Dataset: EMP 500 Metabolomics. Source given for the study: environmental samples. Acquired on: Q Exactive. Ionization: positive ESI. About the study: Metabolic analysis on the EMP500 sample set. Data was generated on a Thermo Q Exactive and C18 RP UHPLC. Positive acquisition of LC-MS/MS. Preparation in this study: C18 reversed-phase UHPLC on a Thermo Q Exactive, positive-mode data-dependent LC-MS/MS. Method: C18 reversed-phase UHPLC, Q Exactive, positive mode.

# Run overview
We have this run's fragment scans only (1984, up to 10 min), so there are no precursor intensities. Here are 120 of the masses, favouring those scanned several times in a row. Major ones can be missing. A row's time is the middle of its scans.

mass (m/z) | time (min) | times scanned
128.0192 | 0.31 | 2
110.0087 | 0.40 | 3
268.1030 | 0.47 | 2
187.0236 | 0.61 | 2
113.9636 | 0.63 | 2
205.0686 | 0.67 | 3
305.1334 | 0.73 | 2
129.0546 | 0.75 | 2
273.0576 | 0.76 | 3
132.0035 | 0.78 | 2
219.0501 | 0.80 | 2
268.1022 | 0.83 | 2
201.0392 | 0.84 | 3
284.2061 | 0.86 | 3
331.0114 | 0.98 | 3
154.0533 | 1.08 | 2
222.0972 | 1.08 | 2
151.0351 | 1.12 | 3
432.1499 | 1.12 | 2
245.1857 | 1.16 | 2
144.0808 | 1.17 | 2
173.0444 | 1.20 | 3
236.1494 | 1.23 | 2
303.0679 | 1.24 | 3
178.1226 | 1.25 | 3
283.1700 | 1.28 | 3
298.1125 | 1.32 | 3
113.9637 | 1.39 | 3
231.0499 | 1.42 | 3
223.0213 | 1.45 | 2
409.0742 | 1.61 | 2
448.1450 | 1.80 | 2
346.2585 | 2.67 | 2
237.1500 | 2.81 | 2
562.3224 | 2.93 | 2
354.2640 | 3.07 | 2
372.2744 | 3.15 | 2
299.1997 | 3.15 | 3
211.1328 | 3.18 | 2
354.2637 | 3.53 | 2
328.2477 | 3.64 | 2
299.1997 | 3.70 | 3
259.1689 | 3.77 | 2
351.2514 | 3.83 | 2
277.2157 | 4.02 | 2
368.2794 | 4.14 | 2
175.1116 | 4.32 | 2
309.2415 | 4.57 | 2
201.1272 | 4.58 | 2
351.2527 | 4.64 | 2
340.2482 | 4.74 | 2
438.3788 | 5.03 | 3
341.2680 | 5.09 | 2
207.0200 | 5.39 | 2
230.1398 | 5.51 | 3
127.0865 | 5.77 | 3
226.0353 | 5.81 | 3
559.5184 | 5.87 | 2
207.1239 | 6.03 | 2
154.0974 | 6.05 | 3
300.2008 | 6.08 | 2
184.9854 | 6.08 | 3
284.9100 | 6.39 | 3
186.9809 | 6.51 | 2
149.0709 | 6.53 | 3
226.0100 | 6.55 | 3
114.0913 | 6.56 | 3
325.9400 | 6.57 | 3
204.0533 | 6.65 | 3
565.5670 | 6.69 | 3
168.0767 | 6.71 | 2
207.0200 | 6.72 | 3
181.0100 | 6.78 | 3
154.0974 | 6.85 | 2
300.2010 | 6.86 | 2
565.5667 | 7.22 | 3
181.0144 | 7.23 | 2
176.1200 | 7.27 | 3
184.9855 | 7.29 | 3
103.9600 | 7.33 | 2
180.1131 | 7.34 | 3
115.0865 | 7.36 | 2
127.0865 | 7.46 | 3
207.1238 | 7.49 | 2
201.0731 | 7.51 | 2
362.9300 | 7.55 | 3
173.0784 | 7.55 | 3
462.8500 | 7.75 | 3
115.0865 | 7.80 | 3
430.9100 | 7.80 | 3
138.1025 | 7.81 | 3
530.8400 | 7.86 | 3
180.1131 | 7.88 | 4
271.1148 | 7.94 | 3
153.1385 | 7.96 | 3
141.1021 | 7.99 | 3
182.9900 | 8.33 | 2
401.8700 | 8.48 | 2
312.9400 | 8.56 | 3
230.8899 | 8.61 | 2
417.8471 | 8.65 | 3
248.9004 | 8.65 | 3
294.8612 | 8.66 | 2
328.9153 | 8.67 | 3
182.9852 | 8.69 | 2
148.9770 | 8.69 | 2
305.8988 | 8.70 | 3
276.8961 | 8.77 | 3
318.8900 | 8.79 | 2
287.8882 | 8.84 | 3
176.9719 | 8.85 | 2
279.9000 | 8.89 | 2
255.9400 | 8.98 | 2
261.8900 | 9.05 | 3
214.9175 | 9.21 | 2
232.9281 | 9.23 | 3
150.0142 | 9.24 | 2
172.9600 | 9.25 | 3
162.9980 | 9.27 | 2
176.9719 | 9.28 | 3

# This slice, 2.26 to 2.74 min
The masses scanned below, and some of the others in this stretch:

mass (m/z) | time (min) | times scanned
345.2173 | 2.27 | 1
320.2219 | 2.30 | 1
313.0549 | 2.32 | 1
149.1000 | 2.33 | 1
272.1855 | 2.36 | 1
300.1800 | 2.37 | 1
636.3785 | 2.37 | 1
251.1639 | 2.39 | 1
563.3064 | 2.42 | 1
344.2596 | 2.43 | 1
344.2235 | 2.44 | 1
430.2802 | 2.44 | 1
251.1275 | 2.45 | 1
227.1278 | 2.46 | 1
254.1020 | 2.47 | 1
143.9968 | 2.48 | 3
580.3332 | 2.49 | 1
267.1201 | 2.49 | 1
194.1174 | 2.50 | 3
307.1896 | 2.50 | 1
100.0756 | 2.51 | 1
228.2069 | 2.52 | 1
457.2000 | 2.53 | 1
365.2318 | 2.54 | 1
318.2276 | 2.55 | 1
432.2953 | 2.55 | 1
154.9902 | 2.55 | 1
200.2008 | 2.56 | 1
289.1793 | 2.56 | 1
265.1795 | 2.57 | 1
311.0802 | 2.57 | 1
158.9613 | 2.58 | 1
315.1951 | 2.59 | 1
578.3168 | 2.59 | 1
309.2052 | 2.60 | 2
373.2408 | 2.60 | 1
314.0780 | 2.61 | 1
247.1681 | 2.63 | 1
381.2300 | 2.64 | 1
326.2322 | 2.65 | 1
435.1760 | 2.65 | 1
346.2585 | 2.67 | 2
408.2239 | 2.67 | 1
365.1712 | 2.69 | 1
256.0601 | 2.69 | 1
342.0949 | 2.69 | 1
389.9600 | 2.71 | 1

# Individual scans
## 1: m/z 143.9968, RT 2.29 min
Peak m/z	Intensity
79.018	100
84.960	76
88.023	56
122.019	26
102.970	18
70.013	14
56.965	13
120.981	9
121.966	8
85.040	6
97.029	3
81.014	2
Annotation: Small ions: 79.018 C5H3O+.

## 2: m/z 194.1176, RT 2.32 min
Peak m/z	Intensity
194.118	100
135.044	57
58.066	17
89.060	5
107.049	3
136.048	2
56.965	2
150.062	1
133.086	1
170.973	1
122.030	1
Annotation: C11H16NO2+; most likely C11H16NO2 as [M]+. No structure assigned.
Possible structures for C11H16NO2 [M]+ (probability): (4-carboxyphenyl)methyl-trimethylazanium, C[N+](C)(C)Cc1ccc(C(=O)O)cc1: 0.57; (3-carboxyphenyl)methyl-trimethylazanium, C[N+](C)(C)Cc1cccc(C(=O)O)c1: 0.06; something else: 0.37
Peak formulas, by exact mass: m/z 58.066 C3H8N+; m/z 107.049 C7H7O+ (C4H9NO lost); m/z 135.044 C8H7O2+ (C3H9N lost); m/z 194.118 precursor

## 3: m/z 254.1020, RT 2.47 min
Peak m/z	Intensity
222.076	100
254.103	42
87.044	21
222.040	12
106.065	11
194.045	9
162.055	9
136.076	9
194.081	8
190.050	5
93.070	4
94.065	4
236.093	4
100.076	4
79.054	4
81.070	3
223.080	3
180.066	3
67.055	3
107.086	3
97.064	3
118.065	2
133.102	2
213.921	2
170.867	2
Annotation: Ion formula C12H16NO5+; adduct and structure open.
Peak formulas, by exact mass: m/z 87.044 C4H7O2+; m/z 93.070 C7H9+; m/z 94.065 C6H8N+; m/z 106.065 C7H8N+; m/z 136.076 C8H10NO+; m/z 162.055 C9H8NO2+ (C3H8O3 lost); m/z 190.050 C10H8NO3+; m/z 194.045 C9H8NO4+ (C3H8O lost); m/z 194.081 C10H12NO3+ (C2H4O2 lost); m/z 222.076 C11H12NO4+ (CH4O lost); m/z 236.093 C12H14NO4+ (H2O lost); m/z 254.103 precursor

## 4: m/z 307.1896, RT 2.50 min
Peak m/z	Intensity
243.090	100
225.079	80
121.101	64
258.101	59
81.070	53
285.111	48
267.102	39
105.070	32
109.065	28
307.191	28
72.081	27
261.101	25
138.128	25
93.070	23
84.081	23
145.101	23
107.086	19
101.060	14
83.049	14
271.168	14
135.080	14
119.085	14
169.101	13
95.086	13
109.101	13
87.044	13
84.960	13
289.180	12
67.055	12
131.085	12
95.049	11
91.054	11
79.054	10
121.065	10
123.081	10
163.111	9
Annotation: Mass differences fit H2O to 289.180, 2 H2O to 271.168. Small ions: 145.101 C11H13+, 138.128 C9H16N+, 131.085 C10H11+, 123.081 C8H11O+, 121.101 C9H13+, 119.085 C9H11+, 109.101 C8H13+, 109.065 C7H9O+, 107.086 C8H11+, 105.070 C8H9+, 95.086 C7H11+, 93.070 C7H9+, 91.054 C7H7+, 87.044 C4H7O2+, 84.081 C5H10N+, 83.049 C5H7O+, 81.070 C6H9+, 79.054 C6H7+, 72.081 C4H10N+, 67.055 C5H7+.

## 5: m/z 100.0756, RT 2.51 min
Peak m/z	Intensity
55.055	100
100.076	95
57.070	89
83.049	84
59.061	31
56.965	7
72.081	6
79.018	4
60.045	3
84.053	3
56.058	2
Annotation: Ion formula C5H10NO+; adduct and structure open.
Peak formulas, by exact mass: m/z 55.055 C4H7+ (CH3NO lost); m/z 57.070 C4H9+ (HNCO lost); m/z 72.081 C4H10N+ (CO lost); m/z 83.049 C5H7O+ (NH3 lost); m/z 100.076 precursor

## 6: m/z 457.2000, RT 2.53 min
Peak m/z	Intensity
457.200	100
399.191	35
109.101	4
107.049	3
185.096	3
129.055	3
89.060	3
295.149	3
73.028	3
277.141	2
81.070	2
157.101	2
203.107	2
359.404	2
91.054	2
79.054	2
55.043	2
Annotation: Small ions: 157.101 C12H13+, 129.055 C6H9O3+, 109.101 C8H13+, 107.049 C7H7O+, 91.054 C7H7+, 89.060 C4H9O2+, 81.070 C6H9+, 79.054 C6H7+, 73.028 C3H5O2+.

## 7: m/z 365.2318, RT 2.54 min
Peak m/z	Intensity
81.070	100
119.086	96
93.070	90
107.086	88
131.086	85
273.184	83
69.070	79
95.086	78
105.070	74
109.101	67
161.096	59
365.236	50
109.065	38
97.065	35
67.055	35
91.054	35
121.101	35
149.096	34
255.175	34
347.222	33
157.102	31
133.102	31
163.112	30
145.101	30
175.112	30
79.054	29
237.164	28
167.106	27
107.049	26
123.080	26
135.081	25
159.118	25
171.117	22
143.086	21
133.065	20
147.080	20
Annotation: Ion formula C21H33O5+; adduct and structure open.
Peak formulas, by exact mass: m/z 67.055 C5H7+; m/z 69.070 C5H9+; m/z 79.054 C6H7+; m/z 81.070 C6H9+; m/z 91.054 C7H7+; m/z 93.070 C7H9+; m/z 95.086 C7H11+; m/z 97.065 C6H9O+; m/z 105.070 C8H9+; m/z 107.049 C7H7O+; m/z 107.086 C8H11+; m/z 109.065 C7H9O+; m/z 109.101 C8H13+; m/z 119.086 C9H11+; m/z 121.101 C9H13+; m/z 123.080 C8H11O+; m/z 131.086 C10H11+; m/z 133.065 C9H9O+; m/z 133.102 C10H13+; m/z 135.081 C9H11O+; m/z 143.086 C11H11+; m/z 145.101 C11H13+; m/z 147.080 C10H11O+; m/z 149.096 C10H13O+; m/z 157.102 C12H13+; m/z 159.118 C12H15+; m/z 161.096 C11H13O+; m/z 163.112 C11H15O+; m/z 167.106 C10H15O2+; m/z 171.117 C13H15+; m/z 175.112 C12H15O+; m/z 237.164 C18H21+; m/z 255.175 C18H23O+; m/z 273.184 C18H25O2+ (C3H8O3 lost); m/z 347.222 C21H31O4+ (H2O lost); m/z 365.236 precursor

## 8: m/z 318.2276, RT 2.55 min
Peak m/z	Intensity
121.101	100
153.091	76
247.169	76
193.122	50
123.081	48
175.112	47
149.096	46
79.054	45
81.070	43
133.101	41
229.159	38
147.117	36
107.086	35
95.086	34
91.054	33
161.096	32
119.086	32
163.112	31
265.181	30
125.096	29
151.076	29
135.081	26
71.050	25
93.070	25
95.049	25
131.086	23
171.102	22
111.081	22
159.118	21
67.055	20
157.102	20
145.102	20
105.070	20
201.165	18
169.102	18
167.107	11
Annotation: C16H32NO5+; most likely C16H28O5 as [M+NH4]+. No structure assigned.
Peak formulas, by exact mass: m/z 67.055 C5H7+; m/z 71.050 C4H7O+; m/z 79.054 C6H7+; m/z 81.070 C6H9+; m/z 91.054 C7H7+; m/z 93.070 C7H9+; m/z 95.049 C6H7O+; m/z 95.086 C7H11+; m/z 105.070 C8H9+; m/z 107.086 C8H11+; m/z 111.081 C7H11O+; m/z 119.086 C9H11+; m/z 121.101 C9H13+; m/z 123.081 C8H11O+; m/z 125.096 C8H13O+; m/z 131.086 C10H11+; m/z 133.101 C10H13+; m/z 135.081 C9H11O+; m/z 145.102 C11H13+; m/z 147.117 C11H15+; m/z 149.096 C10H13O+; m/z 151.076 C9H11O2+; m/z 153.091 C9H13O2+; m/z 157.102 C12H13+; m/z 159.118 C12H15+; m/z 161.096 C11H13O+; m/z 163.112 C11H15O+; m/z 167.107 C10H15O2+; m/z 169.102 C13H13+; m/z 171.102 C9H15O3+; m/z 201.165 C15H21+; m/z 229.159 C16H21O+; m/z 247.169 C16H23O2+; m/z 265.181 C16H25O3+ (2 H2O + NH3 lost)

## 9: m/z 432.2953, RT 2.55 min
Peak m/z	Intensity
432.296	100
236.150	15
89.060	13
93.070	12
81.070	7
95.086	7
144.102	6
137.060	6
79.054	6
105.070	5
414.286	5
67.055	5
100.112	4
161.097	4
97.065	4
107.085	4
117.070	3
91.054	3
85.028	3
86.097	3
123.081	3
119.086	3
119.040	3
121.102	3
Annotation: Tentative composition C22H42NO7+.
Peak formulas, by exact mass: m/z 67.055 C5H7+; m/z 79.054 C6H7+; m/z 81.070 C6H9+; m/z 85.028 C4H5O2+; m/z 86.097 C5H12N+; m/z 89.060 C4H9O2+; m/z 91.054 C7H7+; m/z 93.070 C7H9+; m/z 95.086 C7H11+; m/z 97.065 C6H9O+; m/z 100.112 C6H14N+; m/z 105.070 C8H9+; m/z 107.085 C8H11+; m/z 117.070 C9H9+; m/z 119.086 C9H11+; m/z 121.102 C9H13+; m/z 123.081 C8H11O+; m/z 137.060 C8H9O2+; m/z 144.102 C7H14NO2+; m/z 161.097 C11H13O+; m/z 236.150 C10H22NO5+; m/z 414.286 C22H40NO6+ (H2O lost); m/z 432.296 precursor

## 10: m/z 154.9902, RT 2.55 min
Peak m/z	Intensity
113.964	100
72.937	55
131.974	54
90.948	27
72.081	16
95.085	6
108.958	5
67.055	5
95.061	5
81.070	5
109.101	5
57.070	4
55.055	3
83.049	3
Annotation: Reads as inorganic or metal-containing ion.

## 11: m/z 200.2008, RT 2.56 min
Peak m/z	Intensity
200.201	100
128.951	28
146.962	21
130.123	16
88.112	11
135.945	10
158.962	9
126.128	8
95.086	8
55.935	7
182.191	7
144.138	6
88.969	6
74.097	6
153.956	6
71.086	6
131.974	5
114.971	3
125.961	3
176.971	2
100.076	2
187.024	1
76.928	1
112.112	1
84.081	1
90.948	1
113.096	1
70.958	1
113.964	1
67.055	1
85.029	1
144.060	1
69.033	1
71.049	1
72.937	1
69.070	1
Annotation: C12H26NO+; most likely C12H25NO as [M+H]+. No structure assigned.

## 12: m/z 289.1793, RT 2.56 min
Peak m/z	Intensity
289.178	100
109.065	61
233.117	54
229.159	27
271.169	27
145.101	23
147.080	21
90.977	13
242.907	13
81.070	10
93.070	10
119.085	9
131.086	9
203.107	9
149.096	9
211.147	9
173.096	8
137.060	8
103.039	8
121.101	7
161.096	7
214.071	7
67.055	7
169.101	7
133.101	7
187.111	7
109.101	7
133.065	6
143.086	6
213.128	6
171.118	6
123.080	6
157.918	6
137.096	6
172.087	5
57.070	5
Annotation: Ion formula C18H25O3+; adduct and structure open.
Peak formulas, by exact mass: m/z 57.070 C4H9+; m/z 67.055 C5H7+; m/z 81.070 C6H9+; m/z 93.070 C7H9+; m/z 103.039 C4H7O3+; m/z 109.065 C7H9O+; m/z 109.101 C8H13+; m/z 119.085 C9H11+; m/z 121.101 C9H13+; m/z 123.080 C8H11O+; m/z 131.086 C10H11+; m/z 133.065 C9H9O+; m/z 133.101 C10H13+; m/z 137.060 C8H9O2+; m/z 137.096 C9H13O+; m/z 143.086 C11H11+; m/z 145.101 C11H13+; m/z 147.080 C10H11O+; m/z 149.096 C10H13O+; m/z 161.096 C11H13O+; m/z 169.101 C13H13+; m/z 171.118 C13H15+; m/z 173.096 C12H13O+; m/z 187.111 C13H15O+; m/z 203.107 C13H15O2+ (C5H10O lost); m/z 211.147 C16H19+ (C2H6O3 lost); m/z 213.128 C15H17O+ (C3H8O2 lost); m/z 229.159 C16H21O+ (C2H4O2 lost); m/z 233.117 C14H17O3+ (C4H8 lost); m/z 271.169 C18H23O2+ (H2O lost); m/z 289.178 precursor

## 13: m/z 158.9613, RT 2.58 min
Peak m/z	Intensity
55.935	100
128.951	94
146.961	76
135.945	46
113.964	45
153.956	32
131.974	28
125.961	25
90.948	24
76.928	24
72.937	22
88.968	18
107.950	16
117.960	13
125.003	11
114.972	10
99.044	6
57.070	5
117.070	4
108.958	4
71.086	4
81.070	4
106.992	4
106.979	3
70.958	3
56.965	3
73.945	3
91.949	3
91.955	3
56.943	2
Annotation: Reads as salt cluster ion.

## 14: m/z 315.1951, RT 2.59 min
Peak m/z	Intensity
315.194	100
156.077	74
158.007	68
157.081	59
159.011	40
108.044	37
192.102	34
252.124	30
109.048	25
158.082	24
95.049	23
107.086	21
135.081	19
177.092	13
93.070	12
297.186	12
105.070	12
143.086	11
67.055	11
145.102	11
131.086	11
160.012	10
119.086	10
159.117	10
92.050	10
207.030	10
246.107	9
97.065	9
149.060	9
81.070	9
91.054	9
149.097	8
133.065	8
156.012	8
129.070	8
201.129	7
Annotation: Ion formula C20H27O3+; adduct and structure open.

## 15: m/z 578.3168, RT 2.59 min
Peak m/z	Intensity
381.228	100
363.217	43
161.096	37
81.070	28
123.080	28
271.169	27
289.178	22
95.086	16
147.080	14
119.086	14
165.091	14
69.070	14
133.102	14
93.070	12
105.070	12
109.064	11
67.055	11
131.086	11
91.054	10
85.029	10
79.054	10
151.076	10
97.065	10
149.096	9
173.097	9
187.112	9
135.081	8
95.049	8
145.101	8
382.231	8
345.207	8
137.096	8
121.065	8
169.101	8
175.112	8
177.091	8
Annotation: Tentative composition C27H48NO12+. This scan alone may not settle the call.
Peak formulas, by exact mass: m/z 67.055 C5H7+; m/z 69.070 C5H9+; m/z 79.054 C6H7+; m/z 81.070 C6H9+; m/z 85.029 C4H5O2+; m/z 91.054 C7H7+; m/z 93.070 C7H9+; m/z 95.049 C6H7O+; m/z 95.086 C7H11+; m/z 97.065 C6H9O+; m/z 105.070 C8H9+; m/z 109.064 C7H9O+; m/z 119.086 C9H11+; m/z 121.065 C8H9O+; m/z 123.080 C8H11O+; m/z 131.086 C10H11+; m/z 133.102 C10H13+; m/z 135.081 C9H11O+; m/z 137.096 C9H13O+; m/z 145.101 C11H13+; m/z 147.080 C10H11O+; m/z 149.096 C10H13O+; m/z 151.076 C9H11O2+; m/z 161.096 C11H13O+; m/z 165.091 C10H13O2+; m/z 169.101 C13H13+; m/z 173.097 C12H13O+; m/z 175.112 C12H15O+; m/z 177.091 C11H13O2+; m/z 187.112 C13H15O+; m/z 271.169 C18H23O2+; m/z 289.178 C18H25O3+; m/z 381.228 C21H33O6+

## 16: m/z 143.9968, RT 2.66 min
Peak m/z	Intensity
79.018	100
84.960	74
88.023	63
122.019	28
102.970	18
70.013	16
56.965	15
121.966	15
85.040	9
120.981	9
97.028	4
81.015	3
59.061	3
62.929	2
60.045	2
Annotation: Small ions: 79.018 C5H3O+.

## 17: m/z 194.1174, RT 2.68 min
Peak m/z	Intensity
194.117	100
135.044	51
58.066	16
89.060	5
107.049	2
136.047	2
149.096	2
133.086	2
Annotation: C11H16NO2+; most likely C11H16NO2 as [M]+. No structure assigned.
Possible structures for C11H16NO2 [M]+ (probability): (4-carboxyphenyl)methyl-trimethylazanium, C[N+](C)(C)Cc1ccc(C(=O)O)cc1: 0.57; (3-carboxyphenyl)methyl-trimethylazanium, C[N+](C)(C)Cc1cccc(C(=O)O)c1: 0.06; something else: 0.37
Peak formulas, by exact mass: m/z 58.066 C3H8N+; m/z 107.049 C7H7O+ (C4H9NO lost); m/z 135.044 C8H7O2+ (C3H9N lost); m/z 194.117 precursor

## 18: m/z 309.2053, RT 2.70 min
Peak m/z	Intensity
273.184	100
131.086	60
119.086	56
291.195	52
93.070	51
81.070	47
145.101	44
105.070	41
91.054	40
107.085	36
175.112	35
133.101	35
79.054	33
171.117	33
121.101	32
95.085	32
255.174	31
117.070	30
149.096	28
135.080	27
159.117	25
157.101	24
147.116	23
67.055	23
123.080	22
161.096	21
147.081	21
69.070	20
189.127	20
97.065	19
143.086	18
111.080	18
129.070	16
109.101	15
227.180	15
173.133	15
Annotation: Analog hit: FA 18:2;O3 | [M+H-H2O]+ | delta -2.0157 | -H2. Ion formula C18H29O4+. The scaffold is a hypothesis.
Peak formulas, by exact mass: m/z 67.055 C5H7+; m/z 69.070 C5H9+; m/z 79.054 C6H7+; m/z 81.070 C6H9+; m/z 91.054 C7H7+; m/z 93.070 C7H9+; m/z 95.085 C7H11+; m/z 97.065 C6H9O+; m/z 105.070 C8H9+; m/z 107.085 C8H11+; m/z 109.101 C8H13+; m/z 111.080 C7H11O+; m/z 117.070 C9H9+; m/z 119.086 C9H11+; m/z 121.101 C9H13+; m/z 123.080 C8H11O+; m/z 129.070 C10H9+; m/z 131.086 C10H11+; m/z 133.101 C10H13+; m/z 135.080 C9H11O+; m/z 143.086 C11H11+; m/z 145.101 C11H13+; m/z 147.081 C10H11O+; m/z 147.116 C11H15+; m/z 149.096 C10H13O+; m/z 157.101 C12H13+; m/z 159.117 C12H15+; m/z 161.096 C11H13O+; m/z 173.133 C13H17+; m/z 175.112 C12H15O+; m/z 227.180 C17H23+; m/z 255.174 C18H23O+ (3 H2O lost); m/z 273.184 C18H25O2+ (2 H2O lost); m/z 291.195 C18H27O3+ (H2O lost)

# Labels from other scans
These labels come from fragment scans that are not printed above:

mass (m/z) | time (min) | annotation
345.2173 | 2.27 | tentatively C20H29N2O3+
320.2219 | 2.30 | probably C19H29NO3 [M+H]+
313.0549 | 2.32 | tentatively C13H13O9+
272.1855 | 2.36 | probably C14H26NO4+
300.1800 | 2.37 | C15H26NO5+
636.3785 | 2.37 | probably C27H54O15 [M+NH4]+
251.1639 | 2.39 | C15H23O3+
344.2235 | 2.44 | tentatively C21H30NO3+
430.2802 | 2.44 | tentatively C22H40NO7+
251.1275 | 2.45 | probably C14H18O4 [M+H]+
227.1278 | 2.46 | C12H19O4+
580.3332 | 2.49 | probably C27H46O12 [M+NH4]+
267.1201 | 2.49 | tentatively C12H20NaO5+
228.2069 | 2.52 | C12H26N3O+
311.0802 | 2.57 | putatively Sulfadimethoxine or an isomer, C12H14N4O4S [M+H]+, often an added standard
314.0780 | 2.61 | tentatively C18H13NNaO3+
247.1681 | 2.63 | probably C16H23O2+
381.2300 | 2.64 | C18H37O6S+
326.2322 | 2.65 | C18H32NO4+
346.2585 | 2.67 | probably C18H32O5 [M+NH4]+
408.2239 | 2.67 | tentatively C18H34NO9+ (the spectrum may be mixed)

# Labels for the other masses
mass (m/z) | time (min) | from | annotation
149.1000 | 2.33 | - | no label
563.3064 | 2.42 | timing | probably [M+H]+ of the molecule that gives 580.3332 (C27H46O12)
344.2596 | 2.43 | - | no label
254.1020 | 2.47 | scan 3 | C12H16NO5+
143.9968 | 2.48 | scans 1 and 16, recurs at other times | no label (perhaps background, or a peak's tail)
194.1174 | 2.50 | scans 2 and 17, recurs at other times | probably C11H16NO2 [M]+ (perhaps background, or a peak's tail)
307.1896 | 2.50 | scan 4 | no label
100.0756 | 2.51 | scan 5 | C5H10NO+
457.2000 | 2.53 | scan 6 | no label
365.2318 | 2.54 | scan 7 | C21H33O5+
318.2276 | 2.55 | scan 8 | probably C16H28O5 [M+NH4]+
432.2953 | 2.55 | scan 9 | tentatively C22H42NO7+
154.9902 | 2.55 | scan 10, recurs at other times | probably an inorganic or metal-containing ion (perhaps background, or a peak's tail)
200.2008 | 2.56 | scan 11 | probably C12H25NO [M+H]+
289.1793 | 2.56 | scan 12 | C18H25O3+
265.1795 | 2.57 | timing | probably [M+H-2H2O]+ of the molecule that gives 318.2276 (C16H28O5)
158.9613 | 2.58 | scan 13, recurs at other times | probably a salt cluster ion (perhaps background, or a peak's tail)
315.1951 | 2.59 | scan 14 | probably C20H27O3+
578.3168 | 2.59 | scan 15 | tentatively C27H48NO12+
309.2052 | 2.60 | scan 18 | C18H29O4+
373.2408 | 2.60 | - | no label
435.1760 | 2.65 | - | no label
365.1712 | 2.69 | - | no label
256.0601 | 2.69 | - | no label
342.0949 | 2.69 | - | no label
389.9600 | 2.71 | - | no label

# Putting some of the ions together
- At 2.49 min, 2 masses probably come from one molecule, C27H46O12: 580.3332 [M+NH4]+ and 563.3064 [M+H]+.
- At 2.55 min, 2 masses probably come from one molecule, C16H28O5: 318.2276 [M+NH4]+ and 265.1795 [M+H-2H2O]+.